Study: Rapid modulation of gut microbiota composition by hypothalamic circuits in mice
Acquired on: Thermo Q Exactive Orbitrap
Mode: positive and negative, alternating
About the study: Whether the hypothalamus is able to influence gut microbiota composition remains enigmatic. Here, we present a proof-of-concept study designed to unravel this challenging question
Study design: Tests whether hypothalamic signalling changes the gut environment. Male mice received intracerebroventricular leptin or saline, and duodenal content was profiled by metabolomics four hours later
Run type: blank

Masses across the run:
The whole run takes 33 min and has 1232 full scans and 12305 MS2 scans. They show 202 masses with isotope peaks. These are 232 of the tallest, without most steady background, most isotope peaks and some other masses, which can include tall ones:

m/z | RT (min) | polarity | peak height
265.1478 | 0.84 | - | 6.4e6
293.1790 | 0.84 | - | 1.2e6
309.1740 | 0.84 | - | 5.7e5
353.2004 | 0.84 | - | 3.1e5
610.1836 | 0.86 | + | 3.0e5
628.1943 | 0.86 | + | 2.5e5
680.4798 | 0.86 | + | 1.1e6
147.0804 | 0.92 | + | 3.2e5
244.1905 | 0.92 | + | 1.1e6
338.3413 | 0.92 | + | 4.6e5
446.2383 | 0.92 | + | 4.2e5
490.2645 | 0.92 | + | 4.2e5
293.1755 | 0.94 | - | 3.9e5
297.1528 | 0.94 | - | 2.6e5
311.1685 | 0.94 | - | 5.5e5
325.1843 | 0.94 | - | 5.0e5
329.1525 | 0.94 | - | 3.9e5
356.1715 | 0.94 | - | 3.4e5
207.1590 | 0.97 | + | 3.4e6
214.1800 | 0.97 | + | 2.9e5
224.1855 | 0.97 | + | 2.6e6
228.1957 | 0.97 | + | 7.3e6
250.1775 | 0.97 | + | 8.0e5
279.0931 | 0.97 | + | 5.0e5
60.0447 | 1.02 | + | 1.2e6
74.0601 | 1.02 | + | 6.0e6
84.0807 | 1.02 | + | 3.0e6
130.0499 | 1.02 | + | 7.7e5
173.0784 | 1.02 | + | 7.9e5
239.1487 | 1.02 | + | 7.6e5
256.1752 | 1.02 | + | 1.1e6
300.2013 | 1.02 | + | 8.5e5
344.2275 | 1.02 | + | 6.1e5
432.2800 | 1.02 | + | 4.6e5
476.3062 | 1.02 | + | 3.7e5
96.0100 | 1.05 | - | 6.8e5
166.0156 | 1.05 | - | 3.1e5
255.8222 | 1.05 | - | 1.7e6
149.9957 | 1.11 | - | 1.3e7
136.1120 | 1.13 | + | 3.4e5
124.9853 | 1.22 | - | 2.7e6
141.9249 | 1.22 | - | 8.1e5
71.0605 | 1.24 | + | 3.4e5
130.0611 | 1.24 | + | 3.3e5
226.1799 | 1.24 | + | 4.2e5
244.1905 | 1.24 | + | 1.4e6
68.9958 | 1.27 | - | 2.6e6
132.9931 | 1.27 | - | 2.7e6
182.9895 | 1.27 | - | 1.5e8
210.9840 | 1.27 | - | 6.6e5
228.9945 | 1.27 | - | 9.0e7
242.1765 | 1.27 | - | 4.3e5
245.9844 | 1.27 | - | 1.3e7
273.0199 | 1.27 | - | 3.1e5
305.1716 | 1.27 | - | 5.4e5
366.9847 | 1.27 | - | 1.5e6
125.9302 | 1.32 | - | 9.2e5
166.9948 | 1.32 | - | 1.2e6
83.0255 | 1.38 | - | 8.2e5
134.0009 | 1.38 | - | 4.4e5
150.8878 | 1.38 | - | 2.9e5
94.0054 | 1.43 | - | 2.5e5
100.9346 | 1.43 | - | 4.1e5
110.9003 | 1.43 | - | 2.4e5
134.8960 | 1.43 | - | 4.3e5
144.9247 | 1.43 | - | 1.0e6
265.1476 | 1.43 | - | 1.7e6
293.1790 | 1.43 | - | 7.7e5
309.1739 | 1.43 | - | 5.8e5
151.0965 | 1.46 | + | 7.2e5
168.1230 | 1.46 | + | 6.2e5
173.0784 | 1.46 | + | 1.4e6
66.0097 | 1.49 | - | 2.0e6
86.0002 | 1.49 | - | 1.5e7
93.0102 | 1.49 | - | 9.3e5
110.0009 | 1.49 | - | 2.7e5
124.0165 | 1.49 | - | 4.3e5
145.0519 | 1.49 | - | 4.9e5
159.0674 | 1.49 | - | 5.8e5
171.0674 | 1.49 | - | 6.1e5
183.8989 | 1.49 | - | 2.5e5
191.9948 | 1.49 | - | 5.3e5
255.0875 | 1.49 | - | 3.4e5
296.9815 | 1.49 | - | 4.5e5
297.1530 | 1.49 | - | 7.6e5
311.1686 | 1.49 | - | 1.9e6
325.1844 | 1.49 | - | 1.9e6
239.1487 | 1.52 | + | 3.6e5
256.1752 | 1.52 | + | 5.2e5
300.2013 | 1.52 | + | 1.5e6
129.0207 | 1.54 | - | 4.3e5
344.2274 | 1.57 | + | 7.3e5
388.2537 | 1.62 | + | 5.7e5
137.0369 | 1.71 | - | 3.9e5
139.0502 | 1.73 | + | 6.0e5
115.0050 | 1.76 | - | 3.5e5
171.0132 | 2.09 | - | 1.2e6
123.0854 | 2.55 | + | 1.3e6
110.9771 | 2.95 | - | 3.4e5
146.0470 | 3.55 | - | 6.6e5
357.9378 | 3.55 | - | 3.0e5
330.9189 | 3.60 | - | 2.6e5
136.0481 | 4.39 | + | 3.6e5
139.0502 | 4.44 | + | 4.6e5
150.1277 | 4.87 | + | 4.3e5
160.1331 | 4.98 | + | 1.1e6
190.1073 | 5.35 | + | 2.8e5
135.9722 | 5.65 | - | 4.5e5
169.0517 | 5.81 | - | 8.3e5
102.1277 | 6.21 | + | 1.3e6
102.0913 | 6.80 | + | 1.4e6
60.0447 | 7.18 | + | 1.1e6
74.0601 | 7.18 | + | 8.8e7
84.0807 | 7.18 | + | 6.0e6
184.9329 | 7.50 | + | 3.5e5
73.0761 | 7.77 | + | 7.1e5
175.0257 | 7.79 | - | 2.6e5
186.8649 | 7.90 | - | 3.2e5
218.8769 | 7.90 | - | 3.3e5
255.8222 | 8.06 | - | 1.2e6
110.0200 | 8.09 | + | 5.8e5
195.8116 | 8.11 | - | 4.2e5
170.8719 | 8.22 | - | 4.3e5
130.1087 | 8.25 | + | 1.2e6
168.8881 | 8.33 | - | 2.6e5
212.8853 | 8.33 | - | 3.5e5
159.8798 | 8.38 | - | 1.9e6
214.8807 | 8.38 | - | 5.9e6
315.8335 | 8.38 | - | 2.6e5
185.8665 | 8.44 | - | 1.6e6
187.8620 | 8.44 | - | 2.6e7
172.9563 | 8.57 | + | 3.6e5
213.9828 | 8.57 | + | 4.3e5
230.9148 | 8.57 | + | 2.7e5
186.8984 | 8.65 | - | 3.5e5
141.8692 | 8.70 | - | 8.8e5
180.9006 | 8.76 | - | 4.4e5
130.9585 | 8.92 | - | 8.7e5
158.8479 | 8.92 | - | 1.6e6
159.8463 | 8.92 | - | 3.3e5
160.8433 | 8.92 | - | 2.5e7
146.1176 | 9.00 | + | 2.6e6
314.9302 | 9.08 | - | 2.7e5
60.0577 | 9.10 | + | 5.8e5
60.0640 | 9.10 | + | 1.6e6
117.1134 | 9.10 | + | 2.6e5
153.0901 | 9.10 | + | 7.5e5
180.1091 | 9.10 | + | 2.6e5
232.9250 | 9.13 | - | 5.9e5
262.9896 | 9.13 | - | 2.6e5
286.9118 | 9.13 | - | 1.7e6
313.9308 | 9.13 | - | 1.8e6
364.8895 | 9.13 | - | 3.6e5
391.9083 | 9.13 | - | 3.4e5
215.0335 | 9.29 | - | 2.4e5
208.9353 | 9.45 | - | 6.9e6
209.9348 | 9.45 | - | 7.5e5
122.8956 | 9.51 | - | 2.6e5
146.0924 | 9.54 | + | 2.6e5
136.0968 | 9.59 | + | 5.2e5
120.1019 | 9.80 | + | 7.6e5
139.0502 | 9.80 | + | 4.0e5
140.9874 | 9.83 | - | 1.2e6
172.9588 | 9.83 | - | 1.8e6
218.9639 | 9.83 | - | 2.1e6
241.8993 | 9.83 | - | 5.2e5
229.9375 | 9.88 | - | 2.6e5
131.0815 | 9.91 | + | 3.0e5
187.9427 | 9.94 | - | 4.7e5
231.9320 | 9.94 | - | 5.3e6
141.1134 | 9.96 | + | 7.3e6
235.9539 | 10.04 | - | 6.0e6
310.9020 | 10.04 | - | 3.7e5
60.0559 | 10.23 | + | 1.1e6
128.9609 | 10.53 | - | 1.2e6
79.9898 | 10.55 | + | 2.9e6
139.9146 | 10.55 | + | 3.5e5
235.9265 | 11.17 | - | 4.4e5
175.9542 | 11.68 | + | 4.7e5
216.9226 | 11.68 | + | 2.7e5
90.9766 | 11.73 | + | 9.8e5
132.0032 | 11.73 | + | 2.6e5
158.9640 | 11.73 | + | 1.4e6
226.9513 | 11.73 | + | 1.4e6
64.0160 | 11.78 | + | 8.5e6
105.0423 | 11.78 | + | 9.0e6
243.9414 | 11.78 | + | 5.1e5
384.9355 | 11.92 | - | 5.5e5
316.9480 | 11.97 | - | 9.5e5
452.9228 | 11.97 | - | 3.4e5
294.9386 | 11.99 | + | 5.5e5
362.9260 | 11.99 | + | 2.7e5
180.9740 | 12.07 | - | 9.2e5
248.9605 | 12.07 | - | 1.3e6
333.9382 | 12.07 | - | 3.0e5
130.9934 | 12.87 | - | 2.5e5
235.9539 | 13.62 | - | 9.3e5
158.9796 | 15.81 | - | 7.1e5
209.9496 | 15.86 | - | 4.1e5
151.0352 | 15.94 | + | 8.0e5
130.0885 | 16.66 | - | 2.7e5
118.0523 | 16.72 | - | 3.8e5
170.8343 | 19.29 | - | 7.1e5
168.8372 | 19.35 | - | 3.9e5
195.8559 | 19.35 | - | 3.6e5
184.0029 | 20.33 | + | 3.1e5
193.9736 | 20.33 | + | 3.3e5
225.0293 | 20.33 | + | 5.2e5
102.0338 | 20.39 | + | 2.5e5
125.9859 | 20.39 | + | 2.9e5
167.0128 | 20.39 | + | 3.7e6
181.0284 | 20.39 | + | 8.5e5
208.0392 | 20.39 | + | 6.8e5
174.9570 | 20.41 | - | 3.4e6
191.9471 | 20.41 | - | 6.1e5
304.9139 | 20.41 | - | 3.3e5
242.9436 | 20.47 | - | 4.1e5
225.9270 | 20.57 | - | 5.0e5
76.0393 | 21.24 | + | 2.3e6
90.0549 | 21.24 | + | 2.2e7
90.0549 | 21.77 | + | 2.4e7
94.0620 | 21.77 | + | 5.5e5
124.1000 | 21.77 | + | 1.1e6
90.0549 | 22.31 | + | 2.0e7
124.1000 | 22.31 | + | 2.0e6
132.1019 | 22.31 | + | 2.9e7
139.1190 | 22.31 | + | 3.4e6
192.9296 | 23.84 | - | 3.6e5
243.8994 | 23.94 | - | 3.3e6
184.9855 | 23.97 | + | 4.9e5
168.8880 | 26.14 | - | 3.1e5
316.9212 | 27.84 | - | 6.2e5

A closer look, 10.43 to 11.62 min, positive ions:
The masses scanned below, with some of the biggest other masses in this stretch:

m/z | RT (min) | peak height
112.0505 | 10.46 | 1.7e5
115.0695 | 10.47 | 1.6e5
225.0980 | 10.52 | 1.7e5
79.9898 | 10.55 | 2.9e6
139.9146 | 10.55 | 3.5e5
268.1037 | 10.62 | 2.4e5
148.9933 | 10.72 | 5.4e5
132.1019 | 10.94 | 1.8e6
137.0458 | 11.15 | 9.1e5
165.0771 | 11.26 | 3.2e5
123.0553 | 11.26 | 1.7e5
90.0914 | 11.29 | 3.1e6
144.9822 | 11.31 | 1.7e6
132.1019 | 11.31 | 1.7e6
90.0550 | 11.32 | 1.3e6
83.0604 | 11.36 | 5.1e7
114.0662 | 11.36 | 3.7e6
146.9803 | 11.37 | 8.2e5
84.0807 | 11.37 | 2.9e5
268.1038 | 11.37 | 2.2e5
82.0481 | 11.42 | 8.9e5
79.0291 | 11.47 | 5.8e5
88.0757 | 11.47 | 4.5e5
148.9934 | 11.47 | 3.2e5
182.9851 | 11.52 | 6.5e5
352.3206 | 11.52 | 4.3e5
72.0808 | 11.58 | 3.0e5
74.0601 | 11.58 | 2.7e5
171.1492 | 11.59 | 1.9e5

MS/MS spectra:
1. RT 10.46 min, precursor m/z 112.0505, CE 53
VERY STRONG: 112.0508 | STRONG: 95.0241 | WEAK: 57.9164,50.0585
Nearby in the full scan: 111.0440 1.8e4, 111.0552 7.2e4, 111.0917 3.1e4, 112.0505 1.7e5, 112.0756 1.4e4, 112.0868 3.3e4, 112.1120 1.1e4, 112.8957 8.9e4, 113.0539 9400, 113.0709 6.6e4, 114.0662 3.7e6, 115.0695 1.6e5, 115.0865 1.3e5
C4H6N3O+; most likely C4H5N3O as [M+H]+. No structure assigned.
Candidates for C4H5N3O [M+H]+, with the chance of each: Cytosine, N=c1ccnc(O)[nH]1, p=0.26; none of these, p=0.74
Annotated peaks: 95.0241: C4H3N2O+ (NH3 lost); 112.0508: C4H6N3O+ (precursor)

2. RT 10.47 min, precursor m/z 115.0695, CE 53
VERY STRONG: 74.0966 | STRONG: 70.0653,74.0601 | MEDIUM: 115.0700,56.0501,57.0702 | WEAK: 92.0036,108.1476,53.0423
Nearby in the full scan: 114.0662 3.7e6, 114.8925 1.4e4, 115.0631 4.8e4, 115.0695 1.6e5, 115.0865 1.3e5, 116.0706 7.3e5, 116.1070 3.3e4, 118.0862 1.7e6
Ion formula C4H8N3O+; adduct and structure open. What was isolated is the M+1 isotope of that ion. The spectrum may be mixed.

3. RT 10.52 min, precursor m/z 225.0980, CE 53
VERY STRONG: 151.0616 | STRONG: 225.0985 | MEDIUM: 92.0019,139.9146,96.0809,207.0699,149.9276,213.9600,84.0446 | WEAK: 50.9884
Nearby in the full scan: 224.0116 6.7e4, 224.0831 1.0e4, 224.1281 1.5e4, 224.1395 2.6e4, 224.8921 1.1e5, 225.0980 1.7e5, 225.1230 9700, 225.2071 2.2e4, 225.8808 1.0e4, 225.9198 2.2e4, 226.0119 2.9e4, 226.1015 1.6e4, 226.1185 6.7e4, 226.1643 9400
Candidate ion formulas, none certain: C9H13N4O3+, score 0.37.

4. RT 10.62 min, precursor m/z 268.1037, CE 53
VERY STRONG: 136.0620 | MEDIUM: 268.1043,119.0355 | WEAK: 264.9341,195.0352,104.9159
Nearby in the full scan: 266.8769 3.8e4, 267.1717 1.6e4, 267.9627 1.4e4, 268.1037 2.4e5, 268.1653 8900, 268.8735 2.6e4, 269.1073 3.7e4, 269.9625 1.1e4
C10H14N5O4+; most likely C10H13N5O4 as [M+H]+. No structure assigned.
Candidates for C10H13N5O4 [M+H]+, with the chance of each: Adenosine, Nc1ncnc2c1ncn2C1OC(CO)C(O)C1O, p=0.26; 2-(hydroxymethyl)-5-(2-imino-1H-purin-9-yl)oxolane-3,4-diol, N=c1nc2c(c[nH]1)ncn2C1OC(CO)C(O)C1O, p=0.04; 4-(6-aminopurin-9-yl)-2-(hydroxymethyl)oxolane-3,4-diol, Nc1ncnc2c1ncn2C1(O)COC(CO)C1O, p=0.03; none of these, p=0.67
Annotated peaks: 119.0355: C5H3N4+ (C5H11NO4 lost); 136.0620: C5H6N5+ (C5H8O4 lost); 268.1043: C10H14N5O4+ (precursor)

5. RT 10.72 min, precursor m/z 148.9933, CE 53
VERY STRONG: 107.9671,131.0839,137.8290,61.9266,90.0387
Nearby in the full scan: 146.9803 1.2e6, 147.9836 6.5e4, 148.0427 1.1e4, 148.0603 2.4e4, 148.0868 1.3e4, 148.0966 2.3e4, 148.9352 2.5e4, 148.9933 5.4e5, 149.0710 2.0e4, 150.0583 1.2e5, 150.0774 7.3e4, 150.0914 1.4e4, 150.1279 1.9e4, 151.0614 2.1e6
Reads as inorganic or metal-containing ion.

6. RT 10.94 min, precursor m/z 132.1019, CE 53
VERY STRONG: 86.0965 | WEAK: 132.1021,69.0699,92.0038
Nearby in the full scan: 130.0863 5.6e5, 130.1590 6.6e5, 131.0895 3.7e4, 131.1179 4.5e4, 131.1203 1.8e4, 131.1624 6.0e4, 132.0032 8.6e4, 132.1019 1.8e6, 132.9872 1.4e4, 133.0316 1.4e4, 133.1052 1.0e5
C6H14NO2+; most likely C6H13NO2 as [M+H]+. No structure assigned. Likely class: Carboxylic acids and derivatives.
Candidates for C6H13NO2 [M+H]+, with the chance of each: Norleucine, CCCCC(N)C(=O)O, p=0.28; Leucine, CC(C)CC(N)C(=O)O, p=0.09; none of these, p=0.63
Annotated peaks: 69.0699: C5H9+ (CH5NO2 lost); 86.0965: C5H12N+ (CH2O2 lost); 132.1021: C6H14NO2+ (precursor)

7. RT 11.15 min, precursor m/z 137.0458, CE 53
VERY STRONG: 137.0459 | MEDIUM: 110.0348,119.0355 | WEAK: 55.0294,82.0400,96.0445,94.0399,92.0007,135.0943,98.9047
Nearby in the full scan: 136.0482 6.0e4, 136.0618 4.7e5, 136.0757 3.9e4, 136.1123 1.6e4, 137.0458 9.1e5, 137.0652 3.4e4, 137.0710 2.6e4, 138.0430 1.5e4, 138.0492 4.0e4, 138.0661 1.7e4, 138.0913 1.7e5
C5H4N4O, [M+H]+: Hypoxanthine or an isomer (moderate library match). [nH]1cnc2c(=O)[nH]cnc12.
Annotated peaks: 55.0294: C2H3N2+ (C3H2N2O lost); 82.0400: C3H4N3+ (C2HNO lost); 94.0399: C4H4N3+ (HNCO lost); 110.0348: C4H4N3O+ (HCN lost); 119.0355: C5H3N4+ (H2O lost); 137.0459: C5H5N4O+ (precursor)

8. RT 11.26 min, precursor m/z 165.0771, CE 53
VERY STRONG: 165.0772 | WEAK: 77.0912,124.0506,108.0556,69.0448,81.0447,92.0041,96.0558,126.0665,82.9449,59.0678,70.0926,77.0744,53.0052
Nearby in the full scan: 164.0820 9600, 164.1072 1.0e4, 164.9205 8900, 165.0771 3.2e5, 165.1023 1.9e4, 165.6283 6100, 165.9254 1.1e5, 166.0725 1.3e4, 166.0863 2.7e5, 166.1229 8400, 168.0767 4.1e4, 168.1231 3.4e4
Ion formula probably C7H9N4O+.
Annotated peaks: 69.0448: C3H5N2+ (C4H4N2O lost); 81.0447: C4H5N2+ (C3H4N2O lost); 96.0558: C4H6N3+ (C3H3NO lost); 108.0556: C5H6N3+ (C2H3NO lost); 124.0506: C5H6N3O+ (C2H3N lost); 126.0665: C5H8N3O+ (C2HN lost); 165.0772: C7H9N4O+ (precursor)

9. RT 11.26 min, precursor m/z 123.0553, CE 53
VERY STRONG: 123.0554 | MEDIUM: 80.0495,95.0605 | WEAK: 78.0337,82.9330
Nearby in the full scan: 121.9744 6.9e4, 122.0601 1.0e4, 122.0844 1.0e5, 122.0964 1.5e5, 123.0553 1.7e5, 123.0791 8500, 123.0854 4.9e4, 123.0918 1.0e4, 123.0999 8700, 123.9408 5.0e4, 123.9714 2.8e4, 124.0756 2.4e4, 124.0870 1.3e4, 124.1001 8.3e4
C6H7N2O+; most likely C6H6N2O as [M+H]+. No structure assigned.
Candidates for C6H6N2O [M+H]+, with the chance of each: Nicotinamide, NC(=O)c1cccnc1, p=0.26; Isonicotinamide, NC(=O)c1ccncc1, p=0.04; none of these, p=0.70
Annotated peaks: 78.0337: C5H4N+ (CH3NO lost); 80.0495: C5H6N+ (HNCO lost); 95.0605: C5H7N2+ (CO lost); 123.0554: C6H7N2O+ (precursor)

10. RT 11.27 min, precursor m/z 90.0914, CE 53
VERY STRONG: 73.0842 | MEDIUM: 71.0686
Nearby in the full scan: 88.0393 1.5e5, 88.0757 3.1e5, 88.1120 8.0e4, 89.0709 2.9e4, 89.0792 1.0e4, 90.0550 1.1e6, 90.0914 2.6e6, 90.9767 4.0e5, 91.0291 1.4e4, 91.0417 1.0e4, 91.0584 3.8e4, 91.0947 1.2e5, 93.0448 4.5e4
Ion formula C4H12NO+; adduct and structure open. Much of the strong signal is not assigned to this ion.

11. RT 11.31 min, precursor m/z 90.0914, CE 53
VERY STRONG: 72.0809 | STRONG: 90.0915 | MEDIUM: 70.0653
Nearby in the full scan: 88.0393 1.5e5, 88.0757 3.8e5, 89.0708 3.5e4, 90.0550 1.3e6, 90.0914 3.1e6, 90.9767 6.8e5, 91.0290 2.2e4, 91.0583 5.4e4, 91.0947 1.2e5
[M+H]+ of C4H11NO, probably Dimethylethanolamine, CN(C)CCO.
Candidates for C4H11NO [M+H]+, with the chance of each: Dimethylethanolamine, CN(C)CCO, p=0.77; none of these, p=0.23
Annotated peaks: 72.0809: C4H10N+ (H2O lost); 90.0915: C4H12NO+ (precursor)

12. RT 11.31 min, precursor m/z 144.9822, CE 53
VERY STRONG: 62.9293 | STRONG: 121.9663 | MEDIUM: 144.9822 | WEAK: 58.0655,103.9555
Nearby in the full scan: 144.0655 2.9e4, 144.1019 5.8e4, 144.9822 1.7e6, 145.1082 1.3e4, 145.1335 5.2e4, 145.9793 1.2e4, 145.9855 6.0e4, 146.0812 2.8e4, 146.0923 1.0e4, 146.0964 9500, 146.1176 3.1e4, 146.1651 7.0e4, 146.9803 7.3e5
Reads as inorganic or metal-containing ion.

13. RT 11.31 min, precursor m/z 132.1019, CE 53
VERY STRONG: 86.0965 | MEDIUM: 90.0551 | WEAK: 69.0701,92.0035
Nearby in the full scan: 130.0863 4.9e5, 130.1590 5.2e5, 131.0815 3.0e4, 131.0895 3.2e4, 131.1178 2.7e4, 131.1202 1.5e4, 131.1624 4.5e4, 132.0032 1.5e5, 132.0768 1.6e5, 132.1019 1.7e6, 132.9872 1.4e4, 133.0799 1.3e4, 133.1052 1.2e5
[M+H]+ of C6H13NO2; a weak lead is Leucine, CC(C)CC(N)C(=O)O or something close to it.
Annotated peaks: 69.0701: C5H9+ (CH5NO2 lost); 86.0965: C5H12N+ (CH2O2 lost); 90.0551: C3H8NO2+ (C3H6 lost)

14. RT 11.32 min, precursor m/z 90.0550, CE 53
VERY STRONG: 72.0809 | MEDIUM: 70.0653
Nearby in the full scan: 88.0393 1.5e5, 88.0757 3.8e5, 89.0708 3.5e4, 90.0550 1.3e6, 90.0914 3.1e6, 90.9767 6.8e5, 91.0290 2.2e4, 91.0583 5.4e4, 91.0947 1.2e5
Ion formula C3H8NO2+; adduct and structure open. Much of the strong signal is not assigned to this ion. The spectrum may be mixed.

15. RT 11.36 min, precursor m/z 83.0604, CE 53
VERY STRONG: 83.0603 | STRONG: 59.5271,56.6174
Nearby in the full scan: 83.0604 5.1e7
Ion formula probably C4H7N2+. A better scan would help confirm this.

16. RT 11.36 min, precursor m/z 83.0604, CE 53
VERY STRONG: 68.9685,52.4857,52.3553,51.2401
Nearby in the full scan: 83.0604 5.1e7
Ion formula probably C4H7N2+. A better scan would help confirm this. Much of the strong signal is not assigned to this ion.

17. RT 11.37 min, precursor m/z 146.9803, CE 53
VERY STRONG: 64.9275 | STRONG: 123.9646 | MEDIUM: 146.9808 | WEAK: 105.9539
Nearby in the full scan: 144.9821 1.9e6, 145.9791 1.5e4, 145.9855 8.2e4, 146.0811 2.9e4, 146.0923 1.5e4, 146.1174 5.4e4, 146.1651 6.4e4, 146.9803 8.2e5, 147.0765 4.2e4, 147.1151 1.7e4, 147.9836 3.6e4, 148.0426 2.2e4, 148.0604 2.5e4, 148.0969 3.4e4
Reads as inorganic or metal-containing ion.

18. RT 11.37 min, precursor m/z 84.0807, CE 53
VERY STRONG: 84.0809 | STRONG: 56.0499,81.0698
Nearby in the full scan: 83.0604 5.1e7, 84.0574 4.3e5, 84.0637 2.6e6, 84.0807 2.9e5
C5H10N+; most likely C5H9N as [M+H]+. No structure assigned. A better scan would help confirm this. The spectrum may be mixed.
Candidates for C5H9N [M+H]+, with the chance of each: Pentanenitrile, CCCCC#N, p=0.23; 2-Methylbutyronitrile, CCC(C)C#N, p=0.04; none of these, p=0.73
Annotated peaks: 56.0499: C3H6N+ (C2H4 lost); 84.0809: C5H10N+ (precursor)

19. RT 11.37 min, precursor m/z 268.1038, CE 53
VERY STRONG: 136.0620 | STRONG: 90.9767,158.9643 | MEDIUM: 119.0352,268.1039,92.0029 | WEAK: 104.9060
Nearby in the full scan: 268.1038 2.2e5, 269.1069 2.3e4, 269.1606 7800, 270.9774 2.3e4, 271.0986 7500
[M+H]+ of C10H13N5O4; a weak lead is Adenosine, Nc1ncnc2c1ncn2C1OC(CO)C(O)C1O or something close to it.
Candidates for C10H13N5O4 [M+H]+, with the chance of each: Adenosine, Nc1ncnc2c1ncn2C1OC(CO)C(O)C1O, p=0.29; 2-(hydroxymethyl)-5-(2-imino-1H-purin-9-yl)oxolane-3,4-diol, N=c1nc2c(c[nH]1)ncn2C1OC(CO)C(O)C1O, p=0.05; none of these, p=0.66
Annotated peaks: 119.0352: C5H3N4+ (C5H11NO4 lost); 136.0620: C5H6N5+ (C5H8O4 lost); 268.1039: C10H14N5O4+ (precursor)

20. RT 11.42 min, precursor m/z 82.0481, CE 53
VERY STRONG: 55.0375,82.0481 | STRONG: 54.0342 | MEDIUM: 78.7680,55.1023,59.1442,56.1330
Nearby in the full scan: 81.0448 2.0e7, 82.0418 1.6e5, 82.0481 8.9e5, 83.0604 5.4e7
Ion formula C4H5N2+; adduct and structure open. What was isolated is the M+1 isotope of that ion.

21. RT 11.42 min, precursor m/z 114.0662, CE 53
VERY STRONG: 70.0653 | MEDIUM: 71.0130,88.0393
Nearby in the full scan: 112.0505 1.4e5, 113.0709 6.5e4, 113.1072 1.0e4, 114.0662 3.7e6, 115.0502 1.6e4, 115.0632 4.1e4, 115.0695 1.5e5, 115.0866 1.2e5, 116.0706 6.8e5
C4H8N3O+; most likely C4H7N3O as [M+H]+. No structure assigned.

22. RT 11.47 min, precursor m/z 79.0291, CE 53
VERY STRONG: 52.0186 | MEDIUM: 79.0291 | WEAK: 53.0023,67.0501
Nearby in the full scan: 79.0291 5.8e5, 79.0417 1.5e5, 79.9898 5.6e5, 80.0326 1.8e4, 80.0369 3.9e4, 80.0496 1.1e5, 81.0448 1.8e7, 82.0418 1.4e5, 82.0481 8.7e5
C4H3N2+; most likely C4H2N2 as [M+H]+. No structure assigned.
Annotated peaks: 52.0186: C3H2N+ (HCN lost); 79.0291: C4H3N2+ (precursor)

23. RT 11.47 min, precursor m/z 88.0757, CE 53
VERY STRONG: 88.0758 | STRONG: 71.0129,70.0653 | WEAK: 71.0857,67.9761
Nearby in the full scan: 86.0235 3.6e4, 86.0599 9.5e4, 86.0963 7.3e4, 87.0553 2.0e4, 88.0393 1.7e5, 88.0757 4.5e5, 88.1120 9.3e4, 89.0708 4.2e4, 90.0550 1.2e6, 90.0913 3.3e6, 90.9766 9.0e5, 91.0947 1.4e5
C4H10NO+; most likely C4H9NO as [M+H]+. No structure assigned.

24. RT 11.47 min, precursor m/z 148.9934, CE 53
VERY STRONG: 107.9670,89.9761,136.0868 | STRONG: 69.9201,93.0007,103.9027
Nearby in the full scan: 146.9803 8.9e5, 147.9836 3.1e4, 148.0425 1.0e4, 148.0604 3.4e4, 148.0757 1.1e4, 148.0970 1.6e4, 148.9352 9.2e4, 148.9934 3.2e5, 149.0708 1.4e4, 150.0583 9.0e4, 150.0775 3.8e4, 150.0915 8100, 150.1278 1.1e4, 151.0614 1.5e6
Reads as inorganic or metal-containing ion.

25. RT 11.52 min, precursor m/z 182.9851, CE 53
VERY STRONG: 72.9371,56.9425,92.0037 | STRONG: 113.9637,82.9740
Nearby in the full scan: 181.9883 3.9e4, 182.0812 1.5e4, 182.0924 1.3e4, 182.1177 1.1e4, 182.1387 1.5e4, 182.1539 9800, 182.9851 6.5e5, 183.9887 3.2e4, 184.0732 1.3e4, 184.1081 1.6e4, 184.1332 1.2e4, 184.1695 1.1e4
Reads as inorganic or metal-containing ion.

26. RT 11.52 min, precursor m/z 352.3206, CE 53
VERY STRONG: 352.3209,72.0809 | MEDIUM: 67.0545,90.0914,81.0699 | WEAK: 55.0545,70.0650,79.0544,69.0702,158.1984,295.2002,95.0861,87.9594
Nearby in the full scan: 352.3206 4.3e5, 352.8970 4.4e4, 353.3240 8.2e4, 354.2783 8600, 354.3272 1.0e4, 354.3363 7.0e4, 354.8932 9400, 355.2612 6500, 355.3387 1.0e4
[M+H]+ of C22H41NO2; a weak lead is 2-(dimethylamino)ethyl (9Z,12Z)-octadeca-9,12-dienoate, CCCCCC=CCC=CCCCCCCCC(=O)OCCN(C)C or something close to it.
Annotated peaks: 55.0545: C4H7+; 67.0545: C5H7+; 69.0702: C5H9+; 70.0650: C4H8N+; 72.0809: C4H10N+; 79.0544: C6H7+; 81.0699: C6H9+; 90.0914: C4H12NO+; 95.0861: C7H11+; 352.3209: C22H42NO2+ (precursor)

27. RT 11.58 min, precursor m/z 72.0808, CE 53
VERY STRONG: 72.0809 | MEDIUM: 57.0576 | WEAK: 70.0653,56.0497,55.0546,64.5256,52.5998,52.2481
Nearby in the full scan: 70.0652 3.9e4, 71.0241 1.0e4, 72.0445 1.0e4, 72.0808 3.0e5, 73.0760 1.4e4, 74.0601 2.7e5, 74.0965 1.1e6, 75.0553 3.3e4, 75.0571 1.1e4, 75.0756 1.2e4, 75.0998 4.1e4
Ion formula C4H10N+; adduct and structure open.
Annotated peaks: 55.0546: C4H7+ (NH3 lost); 56.0497: C3H6N+ (CH4 lost); 72.0809: C4H10N+ (precursor)

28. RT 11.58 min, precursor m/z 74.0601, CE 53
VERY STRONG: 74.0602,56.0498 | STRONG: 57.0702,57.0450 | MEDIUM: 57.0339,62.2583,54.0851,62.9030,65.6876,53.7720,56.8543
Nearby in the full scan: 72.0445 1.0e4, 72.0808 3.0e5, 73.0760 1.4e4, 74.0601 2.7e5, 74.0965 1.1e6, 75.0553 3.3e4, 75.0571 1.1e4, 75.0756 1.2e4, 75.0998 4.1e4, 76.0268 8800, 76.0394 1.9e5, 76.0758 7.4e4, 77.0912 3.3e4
Ion formula C3H8NO+; adduct and structure open. A better scan would help confirm this. The spectrum may be mixed.

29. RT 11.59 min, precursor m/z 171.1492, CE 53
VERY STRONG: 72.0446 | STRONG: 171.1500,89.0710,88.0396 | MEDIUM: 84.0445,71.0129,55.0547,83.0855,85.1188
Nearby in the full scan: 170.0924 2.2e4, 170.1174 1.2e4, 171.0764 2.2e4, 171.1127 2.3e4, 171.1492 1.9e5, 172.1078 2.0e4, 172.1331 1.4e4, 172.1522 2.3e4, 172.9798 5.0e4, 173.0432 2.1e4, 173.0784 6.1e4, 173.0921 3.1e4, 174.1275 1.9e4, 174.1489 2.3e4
[M+H]+ of C9H18N2O; best candidate, uncertain: 3-Cyclohexyl-1,1-dimethylurea, CN(C)C(=O)NC1CCCCC1.
Candidates for C9H18N2O [M+H]+, with the chance of each: 3-Cyclohexyl-1,1-dimethylurea, CN(C)C(=O)NC1CCCCC1, p=0.57; N,N,4,4,6-pentamethyl-5,6-dihydro-1,3-oxazin-2-amine, CC1CC(C)(C)N=C(N(C)C)O1, p=0.10; none of these, p=0.33
Annotated peaks: 55.0547: C4H7+ (C5H12N2O lost); 72.0446: C3H6NO+ (C6H13N lost); 83.0855: C6H11+ (C3H8N2O lost); 84.0445: C4H6NO+ (C5H13N lost); 89.0710: C3H9N2O+ (C6H10 lost); 171.1500: C9H19N2O+ (precursor)

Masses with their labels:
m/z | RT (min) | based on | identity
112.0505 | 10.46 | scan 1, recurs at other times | probably C4H5N3O [M+H]+ (perhaps background, or a peak's tail)
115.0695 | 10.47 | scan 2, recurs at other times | perhaps an isotope peak of C4H8N3O+ (perhaps background, or a peak's tail)
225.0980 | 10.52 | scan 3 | not assigned
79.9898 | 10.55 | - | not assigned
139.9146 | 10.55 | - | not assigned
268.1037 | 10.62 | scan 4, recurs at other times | probably C10H13N5O4 [M+H]+ (perhaps background, or a peak's tail)
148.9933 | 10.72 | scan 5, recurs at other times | probably an inorganic or metal-containing ion (perhaps background, or a peak's tail)
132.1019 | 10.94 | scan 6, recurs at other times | probably C6H13NO2 [M+H]+ (perhaps background, or a peak's tail)
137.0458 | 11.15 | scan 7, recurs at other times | tentatively Hypoxanthine or an isomer, C5H4N4O [M+H]+ (perhaps background, or a peak's tail)
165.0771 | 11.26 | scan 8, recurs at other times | tentatively C7H9N4O+ (perhaps background, or a peak's tail)
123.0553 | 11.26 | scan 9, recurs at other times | probably C6H6N2O [M+H]+ (perhaps background, or a peak's tail)
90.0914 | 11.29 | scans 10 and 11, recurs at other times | likely Dimethylethanolamine, C4H11NO [M+H]+ (perhaps background, or a peak's tail)
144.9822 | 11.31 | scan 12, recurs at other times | probably an inorganic or metal-containing ion (perhaps background, or a peak's tail)
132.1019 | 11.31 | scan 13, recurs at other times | tentatively Leucine or an isomer, C6H13NO2 [M+H]+ (perhaps background, or a peak's tail)
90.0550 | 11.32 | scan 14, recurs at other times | probably C3H8NO2+ (the spectrum may be mixed) (perhaps background, or a peak's tail)
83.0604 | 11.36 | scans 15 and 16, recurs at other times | tentatively C4H7N2+ (perhaps background, or a peak's tail)
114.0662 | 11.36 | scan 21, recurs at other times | probably C4H7N3O [M+H]+ (perhaps background, or a peak's tail)
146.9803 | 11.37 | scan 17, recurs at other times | probably an inorganic or metal-containing ion (perhaps background, or a peak's tail)
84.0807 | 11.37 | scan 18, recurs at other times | probably C5H9N [M+H]+ (the spectrum may be mixed) (perhaps background, or a peak's tail)
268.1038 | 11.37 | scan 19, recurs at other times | tentatively Adenosine or an isomer, C10H13N5O4 [M+H]+ (perhaps background, or a peak's tail)
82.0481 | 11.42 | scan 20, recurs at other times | perhaps an isotope peak of C4H5N2+ (perhaps background, or a peak's tail)
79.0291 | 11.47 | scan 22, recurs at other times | probably C4H2N2 [M+H]+ (perhaps background, or a peak's tail)
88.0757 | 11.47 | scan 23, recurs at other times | probably C4H9NO [M+H]+ (perhaps background, or a peak's tail)
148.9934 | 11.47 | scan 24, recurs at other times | probably an inorganic or metal-containing ion (perhaps background, or a peak's tail)
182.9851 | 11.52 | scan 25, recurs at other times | probably an inorganic or metal-containing ion (perhaps background, or a peak's tail)
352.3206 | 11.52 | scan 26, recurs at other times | tentatively 2-(dimethylamino)ethyl (9Z,12Z)-octadeca-9,12-dienoate or an isomer, C22H41NO2 [M+H]+ (perhaps background, or a peak's tail)
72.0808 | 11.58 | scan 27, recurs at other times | C4H10N+ (perhaps background, or a peak's tail)
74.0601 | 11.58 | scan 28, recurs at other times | probably C3H8NO+ (the spectrum may be mixed) (perhaps background, or a peak's tail)
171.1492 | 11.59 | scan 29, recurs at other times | tentatively 3-Cyclohexyl-1,1-dimethylurea, C9H18N2O [M+H]+ (perhaps background, or a peak's tail)